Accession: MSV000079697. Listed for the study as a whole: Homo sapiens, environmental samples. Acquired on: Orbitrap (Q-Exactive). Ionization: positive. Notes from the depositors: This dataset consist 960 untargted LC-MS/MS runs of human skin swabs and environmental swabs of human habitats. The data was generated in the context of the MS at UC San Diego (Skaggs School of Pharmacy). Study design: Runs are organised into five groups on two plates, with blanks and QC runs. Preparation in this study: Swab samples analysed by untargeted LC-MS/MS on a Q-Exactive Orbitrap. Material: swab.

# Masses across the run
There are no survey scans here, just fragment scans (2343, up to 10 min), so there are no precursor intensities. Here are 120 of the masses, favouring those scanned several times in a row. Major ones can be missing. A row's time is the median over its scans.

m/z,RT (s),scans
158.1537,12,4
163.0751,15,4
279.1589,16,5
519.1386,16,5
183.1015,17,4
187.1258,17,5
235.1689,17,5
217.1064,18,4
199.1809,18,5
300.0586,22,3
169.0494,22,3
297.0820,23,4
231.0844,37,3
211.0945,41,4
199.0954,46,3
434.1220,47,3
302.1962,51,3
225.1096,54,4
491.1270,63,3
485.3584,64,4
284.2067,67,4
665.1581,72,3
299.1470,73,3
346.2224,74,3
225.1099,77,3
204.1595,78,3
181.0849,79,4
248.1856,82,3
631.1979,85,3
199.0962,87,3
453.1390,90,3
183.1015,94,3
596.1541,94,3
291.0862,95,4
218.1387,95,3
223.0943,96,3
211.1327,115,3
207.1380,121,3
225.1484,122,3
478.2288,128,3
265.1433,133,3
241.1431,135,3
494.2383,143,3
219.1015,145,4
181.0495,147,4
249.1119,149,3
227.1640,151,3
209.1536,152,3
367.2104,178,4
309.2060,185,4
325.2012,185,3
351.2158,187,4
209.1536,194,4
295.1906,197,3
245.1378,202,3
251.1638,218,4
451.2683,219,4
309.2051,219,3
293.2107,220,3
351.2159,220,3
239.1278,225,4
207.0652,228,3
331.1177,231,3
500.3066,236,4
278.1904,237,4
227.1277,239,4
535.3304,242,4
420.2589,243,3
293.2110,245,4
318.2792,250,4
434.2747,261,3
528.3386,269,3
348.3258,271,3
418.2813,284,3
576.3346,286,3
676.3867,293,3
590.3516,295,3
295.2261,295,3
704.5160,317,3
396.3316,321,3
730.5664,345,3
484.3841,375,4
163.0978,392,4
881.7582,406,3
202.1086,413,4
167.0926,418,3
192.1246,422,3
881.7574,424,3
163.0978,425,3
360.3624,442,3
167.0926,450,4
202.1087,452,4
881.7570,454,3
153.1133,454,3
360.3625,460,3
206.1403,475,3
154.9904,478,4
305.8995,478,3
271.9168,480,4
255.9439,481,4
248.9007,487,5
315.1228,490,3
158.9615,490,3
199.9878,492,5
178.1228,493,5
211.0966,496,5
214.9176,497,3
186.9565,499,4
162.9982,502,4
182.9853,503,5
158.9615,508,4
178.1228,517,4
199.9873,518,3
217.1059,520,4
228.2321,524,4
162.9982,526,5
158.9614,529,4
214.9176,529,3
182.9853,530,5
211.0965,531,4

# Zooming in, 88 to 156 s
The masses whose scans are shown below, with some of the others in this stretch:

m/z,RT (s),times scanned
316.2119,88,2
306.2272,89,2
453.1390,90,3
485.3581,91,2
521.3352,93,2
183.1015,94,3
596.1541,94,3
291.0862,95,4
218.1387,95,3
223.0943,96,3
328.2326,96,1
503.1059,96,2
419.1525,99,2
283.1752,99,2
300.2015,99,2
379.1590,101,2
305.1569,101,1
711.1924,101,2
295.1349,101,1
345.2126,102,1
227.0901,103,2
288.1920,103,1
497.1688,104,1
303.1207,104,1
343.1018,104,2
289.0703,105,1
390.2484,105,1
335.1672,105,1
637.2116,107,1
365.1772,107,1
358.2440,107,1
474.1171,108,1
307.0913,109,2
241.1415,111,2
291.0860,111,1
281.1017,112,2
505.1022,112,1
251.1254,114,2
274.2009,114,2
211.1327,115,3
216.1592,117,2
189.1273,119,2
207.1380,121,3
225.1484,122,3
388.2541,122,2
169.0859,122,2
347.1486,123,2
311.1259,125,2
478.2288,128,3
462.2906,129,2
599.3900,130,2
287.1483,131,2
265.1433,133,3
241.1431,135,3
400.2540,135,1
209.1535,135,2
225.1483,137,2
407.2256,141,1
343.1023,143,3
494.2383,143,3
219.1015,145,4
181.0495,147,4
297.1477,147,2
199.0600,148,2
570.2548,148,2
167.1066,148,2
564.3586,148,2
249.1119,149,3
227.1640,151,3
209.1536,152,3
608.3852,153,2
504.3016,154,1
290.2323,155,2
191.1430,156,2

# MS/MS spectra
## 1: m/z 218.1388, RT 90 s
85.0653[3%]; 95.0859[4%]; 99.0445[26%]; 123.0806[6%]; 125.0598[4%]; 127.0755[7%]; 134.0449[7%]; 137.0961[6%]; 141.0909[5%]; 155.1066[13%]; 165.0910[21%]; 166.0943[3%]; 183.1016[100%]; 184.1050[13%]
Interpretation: Likely formula C10H16O4 ([M+NH4]+, ion C10H20NO4+). Confidence 0.99.
Annotated peaks:
  99.0445 C5H7O2+
  123.0806 C8H11O+
  127.0755 C7H11O2+ loss of C3H9NO2
  137.0961 C9H13O+
  141.0909 C8H13O2+ loss of C2H7NO2
  155.1066 C9H15O2+ loss of CH5NO2
  165.0910 C10H13O2+ loss of 2 H2O + NH3
  183.1016 C10H15O3+ loss of H2O + NH3
Structure candidates for C10H16O4 [M+NH4]+, most likely first:
  6,9-dioxo-decanoic acid, CC(=O)CCC(=O)CCCCC(=O)O: 18%
  not listed: 82%

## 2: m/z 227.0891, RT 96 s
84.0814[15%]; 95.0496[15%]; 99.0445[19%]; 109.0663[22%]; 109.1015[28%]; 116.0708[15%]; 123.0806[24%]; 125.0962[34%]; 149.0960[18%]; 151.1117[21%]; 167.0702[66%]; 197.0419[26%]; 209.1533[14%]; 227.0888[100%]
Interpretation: Low-mass fragments fit 125.0962 C8H13O+, 116.0708 C5H10NO2+, 99.0445 C5H7O2+, 84.0814 C5H10N+. Commonly read as 84.0814 (lysine or pipecolate immonium), though other structures fit. Formula: undetermined. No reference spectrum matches.

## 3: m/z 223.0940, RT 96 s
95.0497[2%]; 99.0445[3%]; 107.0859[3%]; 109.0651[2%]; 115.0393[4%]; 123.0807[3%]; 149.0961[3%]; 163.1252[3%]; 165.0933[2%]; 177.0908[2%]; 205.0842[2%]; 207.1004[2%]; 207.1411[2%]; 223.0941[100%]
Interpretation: Comes out with scan 1, and together they fit one molecule, C10H16O4, as [M+NH4]+ there and [M+Na]+ here. The ion is then C10H16NaO4+.
Annotated peaks:
  95.0497 C6H7O+
  99.0445 C5H7O2+
  107.0859 C8H11+
  109.0651 C7H9O+
  115.0393 C5H7O3+
  123.0807 C8H11O+
  149.0961 C10H13O+
  205.0842 C10H14NaO3+ loss of H2O
  223.0941 C10H16NaO4+ precursor

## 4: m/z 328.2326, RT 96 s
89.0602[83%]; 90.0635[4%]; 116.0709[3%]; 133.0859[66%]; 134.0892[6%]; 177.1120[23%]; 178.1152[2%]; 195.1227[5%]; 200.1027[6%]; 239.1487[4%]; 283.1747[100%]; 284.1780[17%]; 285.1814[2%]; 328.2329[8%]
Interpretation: [M+NH4]+ of C14H30O7; best candidate, uncertain: CCOCCOCCOCCOCCOCCOCCO. Confidence 0.62. Class: Organooxygen compounds.
Annotated peaks:
  89.0602 C4H9O2+
  133.0859 C6H13O3+
  177.1120 C8H17O4+
  195.1227 C8H19O5+
  239.1487 C10H23O6+ loss of C4H11NO
  283.1747 C12H27O7+ loss of C2H7N
  328.2329 C14H34NO7+ precursor
Structure candidates for C14H30O7 [M+NH4]+, most likely first:
  CCOCCOCCOCCOCCOCCOCCO: 62%
  not listed: 38%

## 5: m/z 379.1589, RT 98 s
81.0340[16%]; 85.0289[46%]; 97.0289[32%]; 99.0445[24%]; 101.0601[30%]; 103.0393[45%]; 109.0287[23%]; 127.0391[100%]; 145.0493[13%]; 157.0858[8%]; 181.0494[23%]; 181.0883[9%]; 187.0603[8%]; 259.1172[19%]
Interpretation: Ion formula probably C16H27O10+. This scan alone may not settle the call. Confidence 0.87.
Annotated peaks:
  81.0340 C5H5O+
  85.0289 C4H5O2+
  97.0289 C5H5O2+
  99.0445 C5H7O2+
  101.0601 C5H9O2+
  103.0393 C4H7O3+
  109.0287 C6H5O2+
  127.0391 C6H7O3+
  145.0493 C6H9O4+
  157.0858 C8H13O3+
  181.0494 C9H9O4+
  187.0603 C8H11O5+
  259.1172 C12H19O6+

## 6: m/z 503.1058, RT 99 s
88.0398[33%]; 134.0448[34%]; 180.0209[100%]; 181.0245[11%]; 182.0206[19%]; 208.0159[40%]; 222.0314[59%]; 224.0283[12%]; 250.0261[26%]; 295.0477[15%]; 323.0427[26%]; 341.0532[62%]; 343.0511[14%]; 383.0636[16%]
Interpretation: Ion formula probably C20H24ClN2O11+. Confidence 0.59.
Annotated peaks:
  88.0398 C3H6NO2+
  134.0448 C4H8NO4+
  180.0209 C9H7ClNO+
  182.0206 C8H6O5+•
  208.0159 C10H7ClNO2+
  222.0314 C11H9ClNO2+
  250.0261 C12H9ClNO3+
  295.0477 C13H12ClN2O4+
  323.0427 C14H12ClN2O5+
  341.0532 C14H14ClN2O6+
  383.0636 C16H16ClN2O7+

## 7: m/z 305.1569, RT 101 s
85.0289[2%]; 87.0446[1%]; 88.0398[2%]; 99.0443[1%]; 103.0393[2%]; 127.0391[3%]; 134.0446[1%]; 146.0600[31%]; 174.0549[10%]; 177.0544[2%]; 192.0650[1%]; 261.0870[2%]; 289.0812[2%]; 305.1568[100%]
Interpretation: Ion formula C12H26NaO7+; adduct and structure open. Another ion of the same compound would help confirm this.

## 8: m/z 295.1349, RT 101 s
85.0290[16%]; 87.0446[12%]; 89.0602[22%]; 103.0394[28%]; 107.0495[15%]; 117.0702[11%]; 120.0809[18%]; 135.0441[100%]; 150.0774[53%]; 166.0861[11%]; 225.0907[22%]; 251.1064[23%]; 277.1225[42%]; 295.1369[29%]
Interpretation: Low-mass fragments fit 150.0774 C6H8N5+, 117.0702 C9H9+, 107.0495 C7H7O+, 103.0394 C4H7O3+, 89.0602 C4H9O2+, 87.0446 C4H7O2+, 85.0290 C4H5O2+. Commonly read as 89.0602 (polyethylene glycol unit), though other structures fit. Formula: undetermined. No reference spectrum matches.

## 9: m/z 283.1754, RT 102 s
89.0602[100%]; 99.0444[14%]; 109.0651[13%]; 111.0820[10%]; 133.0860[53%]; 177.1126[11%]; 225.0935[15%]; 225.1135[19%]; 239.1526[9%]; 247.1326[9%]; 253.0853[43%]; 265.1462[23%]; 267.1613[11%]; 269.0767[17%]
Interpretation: [M+H]+ of C12H26O7, probably Hexaethylene glycol, OCCOCCOCCOCCOCCOCCO. This scan alone may not settle the call. Confidence 0.71.
Annotated peaks:
  89.0602 C4H9O2+ (*CCOCCO)
  99.0444 C5H7O2+
  109.0651 C7H9O+
  133.0860 C6H13O3+ (*CCOCCOCCO)
  177.1126 C8H17O4+ (*CCOCCOCCOCCO)
Structure candidates for C12H26O7 [M+H]+, most likely first:
  Hexaethylene glycol, OCCOCCOCCOCCOCCOCCO: 71%
  not listed: 29%

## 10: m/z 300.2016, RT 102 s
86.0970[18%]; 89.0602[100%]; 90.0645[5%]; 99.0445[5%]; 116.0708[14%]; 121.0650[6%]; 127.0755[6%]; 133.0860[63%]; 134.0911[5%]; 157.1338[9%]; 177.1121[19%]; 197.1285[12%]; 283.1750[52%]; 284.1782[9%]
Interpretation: Comes out with scan 9, and together they fit one molecule, C12H26O7, as [M+H]+ there and [M+NH4]+ here. [M+NH4]+ of C12H26O7, probably Hexaethylene glycol, OCCOCCOCCOCCOCCOCCO. Confidence 0.89. Class: Organooxygen compounds.
Annotated peaks:
  89.0602 C4H9O2+ (*CCOCCO)
  99.0445 C5H7O2+
  121.0650 C8H9O+
  127.0755 C7H11O2+
  133.0860 C6H13O3+ (*CCOCCOCCO)
  283.1750 C12H27O7+ loss of NH3
Structure candidates for C12H26O7 [M+NH4]+, most likely first:
  Hexaethylene glycol, OCCOCCOCCOCCOCCOCCO: 89%
  not listed: 11%

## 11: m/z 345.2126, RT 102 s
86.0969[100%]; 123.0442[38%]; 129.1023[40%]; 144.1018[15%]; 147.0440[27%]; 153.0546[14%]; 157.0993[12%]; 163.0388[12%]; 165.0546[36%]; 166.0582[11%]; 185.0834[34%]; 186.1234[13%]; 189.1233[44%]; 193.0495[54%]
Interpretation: Likely formula C15H28N4O5 ([M+H]+, ion C15H29N4O5+). This scan alone may not settle the call. Confidence 0.72.
Annotated peaks:
  86.0969 C5H12N+
  123.0442 C7H7O2+
  129.1023 C6H13N2O+
  144.1018 C7H14NO2+
  147.0440 C9H7O2+
  153.0546 C8H9O3+
  163.0388 C9H7O3+
  165.0546 C9H9O3+
  185.0834 C10H9N4+
  186.1234 C8H16N3O2+
  189.1233 C8H17N2O3+

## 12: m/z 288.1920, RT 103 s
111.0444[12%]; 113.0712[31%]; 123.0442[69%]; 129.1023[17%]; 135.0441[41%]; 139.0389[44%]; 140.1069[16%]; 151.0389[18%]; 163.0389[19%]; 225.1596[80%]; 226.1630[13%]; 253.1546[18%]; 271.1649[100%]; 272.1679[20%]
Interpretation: Likely formula C13H25N3O4 ([M+H]+, ion C13H26N3O4+). Confidence 0.86. Class: Carboxylic acids and derivatives.
Annotated peaks:
  111.0444 C6H7O2+
  113.0712 C5H9N2O+
  123.0442 C7H7O2+
  129.1023 C6H13N2O+
  135.0441 C8H7O2+
  139.0389 C7H7O3+
  140.1069 C8H14NO+
  151.0389 C8H7O3+
  225.1596 C12H21N2O2+ loss of CH5NO2
  253.1546 C13H21N2O3+ loss of H2O + NH3
  271.1649 C13H23N2O4+ loss of NH3
Structure candidates for C13H25N3O4 [M+H]+, most likely first:
  Citrulline-C7:0, CCCCCCC(=O)NC(CCCNC(N)=O)C(=O)O (in silico): 10%
  not listed: 90%

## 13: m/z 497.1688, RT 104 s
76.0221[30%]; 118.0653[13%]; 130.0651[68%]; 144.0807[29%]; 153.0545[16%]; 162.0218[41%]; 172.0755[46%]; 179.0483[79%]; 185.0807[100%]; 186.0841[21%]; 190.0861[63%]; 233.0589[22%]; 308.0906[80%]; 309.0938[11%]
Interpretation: Likely formula C21H28N4O8S ([M+H]+, ion C21H29N4O8S+). Confidence 0.76.
Annotated peaks:
  76.0221 C2H6NS+
  118.0653 C8H8N+
  130.0651 C9H8N+
  144.0807 C10H10N+
  153.0545 C8H9O3+
  162.0218 C5H8NO3S+
  172.0755 C11H10NO+
  179.0483 C5H11N2O3S+
  185.0807 C9H13O4+
  190.0861 C11H12NO2+
  233.0589 C8H13N2O4S+
  308.0906 C10H18N3O6S+
Structure candidates for C21H28N4O8S [M+H]+, most likely first:
  NC(CCC(=O)NC(CSC(c1c[nH]c2ccccc12)C(O)CO)C(=O)NCC(=O)O)C(=O)O (in silico): 21%
  not listed: 79%

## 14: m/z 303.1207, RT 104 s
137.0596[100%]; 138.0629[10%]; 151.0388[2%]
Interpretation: Formula: undetermined. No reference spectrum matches.

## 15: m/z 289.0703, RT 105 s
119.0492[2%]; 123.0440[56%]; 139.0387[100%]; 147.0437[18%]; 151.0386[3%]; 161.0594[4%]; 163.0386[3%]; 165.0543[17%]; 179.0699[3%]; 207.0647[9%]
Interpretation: Likely formula C15H12O6 ([M+H]+, ion C15H13O6+). Confidence 0.80. Class: Flavonoids.
Annotated peaks:
  123.0440 C7H7O2+
  139.0387 C7H7O3+
  147.0437 C9H7O2+
  161.0594 C10H9O2+
  165.0543 C9H9O3+
  207.0647 C11H11O4+ loss of C4H2O2
Structure candidates, most likely first:
  O=C1C=CC(C2Oc3cc(O)cc(O)c3CC2O)=CC1=O as [M+H]+: 18%
  Epigallocatechin, Oc1cc(O)c2c(c1)OC(c1cc(O)c(O)c(O)c1)C(O)C2 as [M+H-H2O]+: 5%
  Oc1ccc2c(c1)OC1c3c(O)cc(O)cc3OC2C1O as [M+H]+: 3%
  not listed: 74%

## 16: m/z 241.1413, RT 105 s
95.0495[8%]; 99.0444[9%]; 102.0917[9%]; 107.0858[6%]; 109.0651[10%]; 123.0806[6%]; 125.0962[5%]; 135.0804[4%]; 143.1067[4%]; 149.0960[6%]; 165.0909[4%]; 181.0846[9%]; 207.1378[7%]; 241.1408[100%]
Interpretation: Ion formula probably C11H22NaO4+. This scan alone may not settle the call. Confidence 0.80.
Annotated peaks:
  95.0495 C6H7O+
  99.0444 C5H7O2+
  107.0858 C8H11+
  109.0651 C7H9O+
  123.0806 C8H11O+
  125.0962 C8H13O+
  135.0804 C9H11O+
  143.1067 C8H15O2+ loss of C3H7NaO2
  149.0960 C10H13O+
  181.0846 C8H14NaO3+ loss of C3H8O
  241.1408 C11H22NaO4+ precursor

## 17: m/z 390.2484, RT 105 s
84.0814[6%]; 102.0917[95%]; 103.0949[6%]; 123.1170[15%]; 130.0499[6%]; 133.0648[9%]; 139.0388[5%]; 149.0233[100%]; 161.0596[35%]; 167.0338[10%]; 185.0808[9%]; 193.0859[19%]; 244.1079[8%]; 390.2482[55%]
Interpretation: Likely formula C19H35NO7 ([M+H]+, ion C19H36NO7+). Confidence 0.78.
Annotated peaks:
  84.0814 C5H10N+
  102.0917 C5H12NO+
  123.1170 C9H15+
  130.0499 C5H8NO3+
  133.0648 C9H9O+
  139.0388 C7H7O3+
  149.0233 C8H5O3+
  161.0596 C10H9O2+
  167.0338 C8H7O4+
  185.0808 C9H13O4+
  193.0859 C11H13O3+
  390.2482 C19H36NO7+ precursor
Structure candidates for C19H35NO7 [M+H]+, most likely first:
  CC1(C)CC(OC(=O)CCC(=O)OCCOCCO)CC(C)(C)N1CCO (in silico): 13%
  not listed: 87%

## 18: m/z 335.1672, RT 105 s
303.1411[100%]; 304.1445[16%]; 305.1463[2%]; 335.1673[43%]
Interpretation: Ion formula probably C13H28NaO8+. Another ion of the same compound would help confirm this. Confidence 0.54.
Annotated peaks:
  303.1411 C12H24NaO7+ loss of CH4O
  335.1673 C13H28NaO8+ precursor

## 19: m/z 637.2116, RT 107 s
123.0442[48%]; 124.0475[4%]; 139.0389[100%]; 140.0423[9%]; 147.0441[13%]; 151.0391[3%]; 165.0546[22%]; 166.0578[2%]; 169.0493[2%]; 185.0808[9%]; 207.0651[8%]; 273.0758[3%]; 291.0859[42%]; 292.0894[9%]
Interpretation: Tentative formulas, best first: C30H37O15+ 0.87. If right, neutral C30H36O15, [M+H]+. If C30H37O15+: assigned product ions: 291.0859 C15H15O6+, 207.0651 C11H11O4+, 185.0808 C9H13O4+, 165.0546 C9H9O3+, 147.0441 C9H7O2+, 139.0389 C7H7O3+, 123.0442 C7H7O2+. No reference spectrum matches.

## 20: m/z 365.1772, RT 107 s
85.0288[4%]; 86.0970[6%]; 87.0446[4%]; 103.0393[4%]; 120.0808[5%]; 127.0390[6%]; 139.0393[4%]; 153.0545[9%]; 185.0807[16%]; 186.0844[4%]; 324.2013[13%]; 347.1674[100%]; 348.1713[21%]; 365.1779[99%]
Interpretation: Precursor loses H2O to 347.1674. Low-mass fragments fit 153.0545 C8H9O3+, 127.0390 C6H7O3+, 86.0970 C5H12N+. Formula: undetermined. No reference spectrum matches.

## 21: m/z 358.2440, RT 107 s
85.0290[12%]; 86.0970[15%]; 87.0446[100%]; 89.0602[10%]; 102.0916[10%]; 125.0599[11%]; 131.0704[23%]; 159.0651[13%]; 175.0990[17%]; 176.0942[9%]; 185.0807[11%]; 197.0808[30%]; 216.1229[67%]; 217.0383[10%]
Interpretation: Ion formula probably C15H36NO8+. This spectrum alone may not be enough to confirm it. Confidence 0.72.
Annotated peaks:
  85.0290 C4H5O2+
  87.0446 C4H7O2+
  89.0602 C4H9O2+
  125.0599 C7H9O2+
  131.0704 C6H11O3+
  159.0651 C7H11O4+
  175.0990 C11H13NO+•
  185.0807 C9H13O4+
Structure candidates for C15H32O8 [M+NH4]+, most likely first:
  COCCOCCOCCOCCOCCOCCOCCO: 28%
  not listed: 72%

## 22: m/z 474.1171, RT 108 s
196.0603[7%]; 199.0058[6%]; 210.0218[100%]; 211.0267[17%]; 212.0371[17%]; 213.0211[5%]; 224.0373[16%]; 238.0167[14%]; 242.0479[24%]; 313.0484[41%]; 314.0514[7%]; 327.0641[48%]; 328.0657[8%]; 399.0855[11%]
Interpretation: Likely formula C18H23N3O10S ([M+H]+, ion C18H24N3O10S+). Confidence 0.74.
Annotated peaks:
  196.0603 C9H10NO4+
  199.0058 C8H7O4S+
  210.0218 C9H8NO3S+
  238.0167 C10H8NO4S+
  313.0484 C12H13N2O6S+
  327.0641 C13H15N2O6S+
  399.0855 C16H19N2O8S+ loss of C2H5NO2

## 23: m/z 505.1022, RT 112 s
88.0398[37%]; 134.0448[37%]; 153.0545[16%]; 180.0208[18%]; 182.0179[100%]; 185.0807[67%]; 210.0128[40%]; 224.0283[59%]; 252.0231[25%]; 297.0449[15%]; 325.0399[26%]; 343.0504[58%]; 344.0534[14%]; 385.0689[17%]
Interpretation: Precursor loses C6H10O5 to 343.0504, C6H12O6 to 325.0399. Low-mass fragments fit 153.0545 C8H9O3+, 88.0398 C3H6NO2+. Formula: undetermined. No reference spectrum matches.

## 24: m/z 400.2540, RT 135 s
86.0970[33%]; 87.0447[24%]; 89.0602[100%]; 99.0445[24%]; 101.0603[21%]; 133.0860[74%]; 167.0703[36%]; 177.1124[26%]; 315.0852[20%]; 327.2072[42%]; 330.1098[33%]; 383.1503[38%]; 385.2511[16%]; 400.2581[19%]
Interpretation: Ion formula C17H38NO9+; adduct and structure open. This scan alone may not settle the call. Confidence 0.97.
Annotated peaks:
  87.0447 C4H7O2+
  89.0602 C4H9O2+
  99.0445 C5H7O2+
  101.0603 C5H9O2+
  133.0860 C6H13O3+
  167.0703 C9H11O3+
  177.1124 C8H17O4+
  400.2581 C17H38NO9+ precursor

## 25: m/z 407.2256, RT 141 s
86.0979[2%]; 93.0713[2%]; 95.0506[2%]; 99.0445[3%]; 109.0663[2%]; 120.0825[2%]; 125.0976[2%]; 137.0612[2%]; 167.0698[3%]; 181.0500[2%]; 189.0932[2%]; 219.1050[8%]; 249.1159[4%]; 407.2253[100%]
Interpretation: Low-mass fragments fit 99.0445 C5H7O2+. Formula: undetermined. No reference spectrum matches.

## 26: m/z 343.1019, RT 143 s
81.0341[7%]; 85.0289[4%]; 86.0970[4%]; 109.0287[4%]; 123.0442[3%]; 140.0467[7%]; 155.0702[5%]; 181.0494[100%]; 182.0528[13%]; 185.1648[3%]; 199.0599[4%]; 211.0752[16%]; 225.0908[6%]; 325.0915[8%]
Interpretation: Tentatively COc1cc(C(=O)OCC2OC(O)C(O)C(O)C2O)cc(OC)c1O or a related isomer (C15H20O10, [M+H-H2O]+). Confidence 0.52.
Annotated peaks:
  81.0341 C5H5O+
  109.0287 C6H5O2+
  155.0702 C8H11O3+
  181.0494 C9H9O4+
  211.0752 C14H11O2+
  325.0915 C15H17O8+ loss of H2O
Structure candidates for C15H20O10 [M+H-H2O]+, most likely first:
  COc1cc(C(=O)OCC2OC(O)C(O)C(O)C2O)cc(OC)c1O: 38%
  Benzoic acid + 1O, 2MeO, O-Hex, COc1cc(C(=O)OC2OC(CO)C(O)C(O)C2O)cc(OC)c1O: 6%
  not listed: 56%

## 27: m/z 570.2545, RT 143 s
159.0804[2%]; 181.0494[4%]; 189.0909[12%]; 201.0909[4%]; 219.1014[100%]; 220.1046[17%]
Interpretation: Tentatively 5'-Methoxyisolariciresinol 3alpha-O-beta-glucopyranoside, COc1cc2c(cc1O)C(c1cc(OC)c(O)c(OC)c1)C(COC1OC(CO)C(O)C(O)C1O)C(CO)C2 or a related isomer (C27H36O12, [M+NH4]+). Confidence 0.53. Class: Lignan glycosides.
Annotated peaks:
  189.0909 C12H13O2+
  219.1014 C13H15O3+
Structure candidates for C27H36O12 [M+NH4]+, most likely first:
  5'-Methoxyisolariciresinol 3alpha-O-beta-glucopyranoside, COc1cc2c(cc1O)C(c1cc(OC)c(O)c(OC)c1)C(COC1OC(CO)C(O)C(O)C1O)C(CO)C2: 18%
  Lyoniside, COc1cc(C2c3c(cc(OC)c(O)c3OC)CC(CO)C2COC2OCC(O)C(O)C2O)cc(OC)c1O: 13%
  not listed: 69%

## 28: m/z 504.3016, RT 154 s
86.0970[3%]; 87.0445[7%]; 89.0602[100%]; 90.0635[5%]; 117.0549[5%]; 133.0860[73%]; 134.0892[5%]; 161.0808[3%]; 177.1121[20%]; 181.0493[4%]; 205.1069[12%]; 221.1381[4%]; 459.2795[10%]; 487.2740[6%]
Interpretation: Likely formula C21H42O12 ([M+NH4]+, ion C21H46NO12+). Confidence 0.98. Class: Carboxylic acids and derivatives.
Annotated peaks:
  87.0445 C4H7O2+
  89.0602 C4H9O2+
  117.0549 C5H9O3+
  133.0860 C6H13O3+
  177.1121 C8H17O4+
  181.0493 C9H9O4+
  205.1069 C9H17O5+
  221.1381 C10H21O5+
  459.2795 C20H43O11+ loss of CH3NO
  487.2740 C21H43O12+ loss of NH3
Structure candidates for C21H42O12 [M+NH4]+, most likely first:
  O=C(O)CCOCCOCCOCCOCCOCCOCCOCCOCCOCCO: 15%
  COC(=O)COCCOCCOCCOCCOCCOCCOCCOCCOCCO: 7%
  not listed: 78%

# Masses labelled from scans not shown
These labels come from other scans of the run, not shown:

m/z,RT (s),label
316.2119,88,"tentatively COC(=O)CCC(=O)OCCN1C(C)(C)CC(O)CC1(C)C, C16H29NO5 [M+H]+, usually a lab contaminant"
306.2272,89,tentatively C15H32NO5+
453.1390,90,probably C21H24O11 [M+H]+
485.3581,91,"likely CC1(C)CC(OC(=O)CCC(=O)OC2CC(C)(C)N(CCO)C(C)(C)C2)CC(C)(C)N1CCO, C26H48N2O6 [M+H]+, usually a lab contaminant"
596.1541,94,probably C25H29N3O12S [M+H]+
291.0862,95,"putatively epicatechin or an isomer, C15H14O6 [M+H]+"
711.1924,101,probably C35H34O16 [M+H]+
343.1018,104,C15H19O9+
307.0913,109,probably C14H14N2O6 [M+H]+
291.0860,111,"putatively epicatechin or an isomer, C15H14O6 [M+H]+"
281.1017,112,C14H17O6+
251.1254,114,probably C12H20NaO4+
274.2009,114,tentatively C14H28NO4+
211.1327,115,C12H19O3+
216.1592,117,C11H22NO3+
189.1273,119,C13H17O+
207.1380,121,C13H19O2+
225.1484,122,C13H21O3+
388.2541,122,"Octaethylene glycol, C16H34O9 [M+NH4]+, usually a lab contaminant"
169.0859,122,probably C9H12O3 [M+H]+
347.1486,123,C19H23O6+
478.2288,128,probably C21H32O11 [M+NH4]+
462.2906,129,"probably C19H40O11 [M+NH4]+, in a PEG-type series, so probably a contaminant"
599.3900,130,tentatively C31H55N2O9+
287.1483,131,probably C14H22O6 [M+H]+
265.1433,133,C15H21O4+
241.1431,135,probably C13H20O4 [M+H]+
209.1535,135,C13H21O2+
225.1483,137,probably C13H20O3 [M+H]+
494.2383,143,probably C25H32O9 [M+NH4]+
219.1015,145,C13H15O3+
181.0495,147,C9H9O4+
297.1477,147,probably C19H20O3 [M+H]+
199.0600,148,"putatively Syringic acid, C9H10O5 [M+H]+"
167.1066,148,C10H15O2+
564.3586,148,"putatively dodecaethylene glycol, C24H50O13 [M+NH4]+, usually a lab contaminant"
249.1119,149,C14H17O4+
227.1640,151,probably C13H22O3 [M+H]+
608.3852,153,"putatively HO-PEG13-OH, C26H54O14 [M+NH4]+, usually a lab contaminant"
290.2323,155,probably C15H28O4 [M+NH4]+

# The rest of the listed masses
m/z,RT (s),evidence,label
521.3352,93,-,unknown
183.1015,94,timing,probably [M+H-H2O]+ of the molecule that gives 218.1387 (C10H16O4)
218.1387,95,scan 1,probably C10H16O4 [M+NH4]+
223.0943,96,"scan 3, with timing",probably [M+Na]+ of the molecule that gives 218.1387 (C10H16O4)
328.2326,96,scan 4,"tentatively CCOCCOCCOCCOCCOCCOCCO, C14H30O7 [M+NH4]+, usually a lab contaminant"
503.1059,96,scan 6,tentatively C20H24ClN2O11+
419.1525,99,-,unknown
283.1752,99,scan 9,"likely Hexaethylene glycol, C12H26O7 [M+H]+, usually a lab contaminant"
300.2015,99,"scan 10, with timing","probably [M+NH4]+ of the molecule that gives 283.1752 (likely Hexaethylene glycol), usually a lab contaminant"
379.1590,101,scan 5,tentatively C16H27O10+
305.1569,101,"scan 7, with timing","probably [M+Na]+ of the molecule that gives 283.1752 (likely Hexaethylene glycol), usually a lab contaminant"
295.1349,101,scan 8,unknown
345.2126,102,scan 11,probably C15H28N4O5 [M+H]+
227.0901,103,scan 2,unknown
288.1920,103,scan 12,probably C13H25N3O4 [M+H]+
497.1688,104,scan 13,probably C21H28N4O8S [M+H]+
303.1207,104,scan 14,unknown
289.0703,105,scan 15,probably C15H12O6 [M+H]+
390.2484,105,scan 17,probably C19H35NO7 [M+H]+
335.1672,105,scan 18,tentatively C13H28NaO8+
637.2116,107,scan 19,unknown
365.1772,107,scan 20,unknown
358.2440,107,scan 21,tentatively C15H36NO8+
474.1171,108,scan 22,probably C18H23N3O10S [M+H]+
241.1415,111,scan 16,tentatively C11H22NaO4+
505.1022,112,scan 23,unknown
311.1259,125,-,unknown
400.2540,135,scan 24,probably C17H38NO9+
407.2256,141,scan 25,unknown
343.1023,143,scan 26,"tentatively COc1cc(C(=O)OCC2OC(O)C(O)C(O)C2O)cc(OC)c1O or an isomer, C15H20O10 [M+H-H2O]+"
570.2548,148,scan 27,"tentatively 5'-Methoxyisolariciresinol 3alpha-O-beta-glucopyranoside or an isomer, C27H36O12 [M+NH4]+"
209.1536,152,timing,probably [M+H-H2O]+ of the molecule that gives 227.1640 (C13H22O3)
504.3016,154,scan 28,"probably C21H42O12 [M+NH4]+, in a PEG-type series, so probably a contaminant"
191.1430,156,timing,probably [M+H-2H2O]+ of the molecule that gives 227.1640 (C13H22O3)

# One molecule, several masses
- At 95 s, 3 masses probably come from one molecule, C10H16O4: 218.1387 [M+NH4]+, 223.0943 [M+Na]+ and 183.1015 [M+H-H2O]+.
- At 99 s, 3 masses probably come from one molecule, likely Hexaethylene glycol (C12H26O7), usually a lab contaminant: 283.1752 [M+H]+, 305.1569 [M+Na]+ and 300.2015 [M+NH4]+.
- At 151 s, 3 masses probably come from one molecule, C13H22O3: 227.1640 [M+H]+, 209.1536 [M+H-H2O]+ and 191.1430 [M+H-2H2O]+.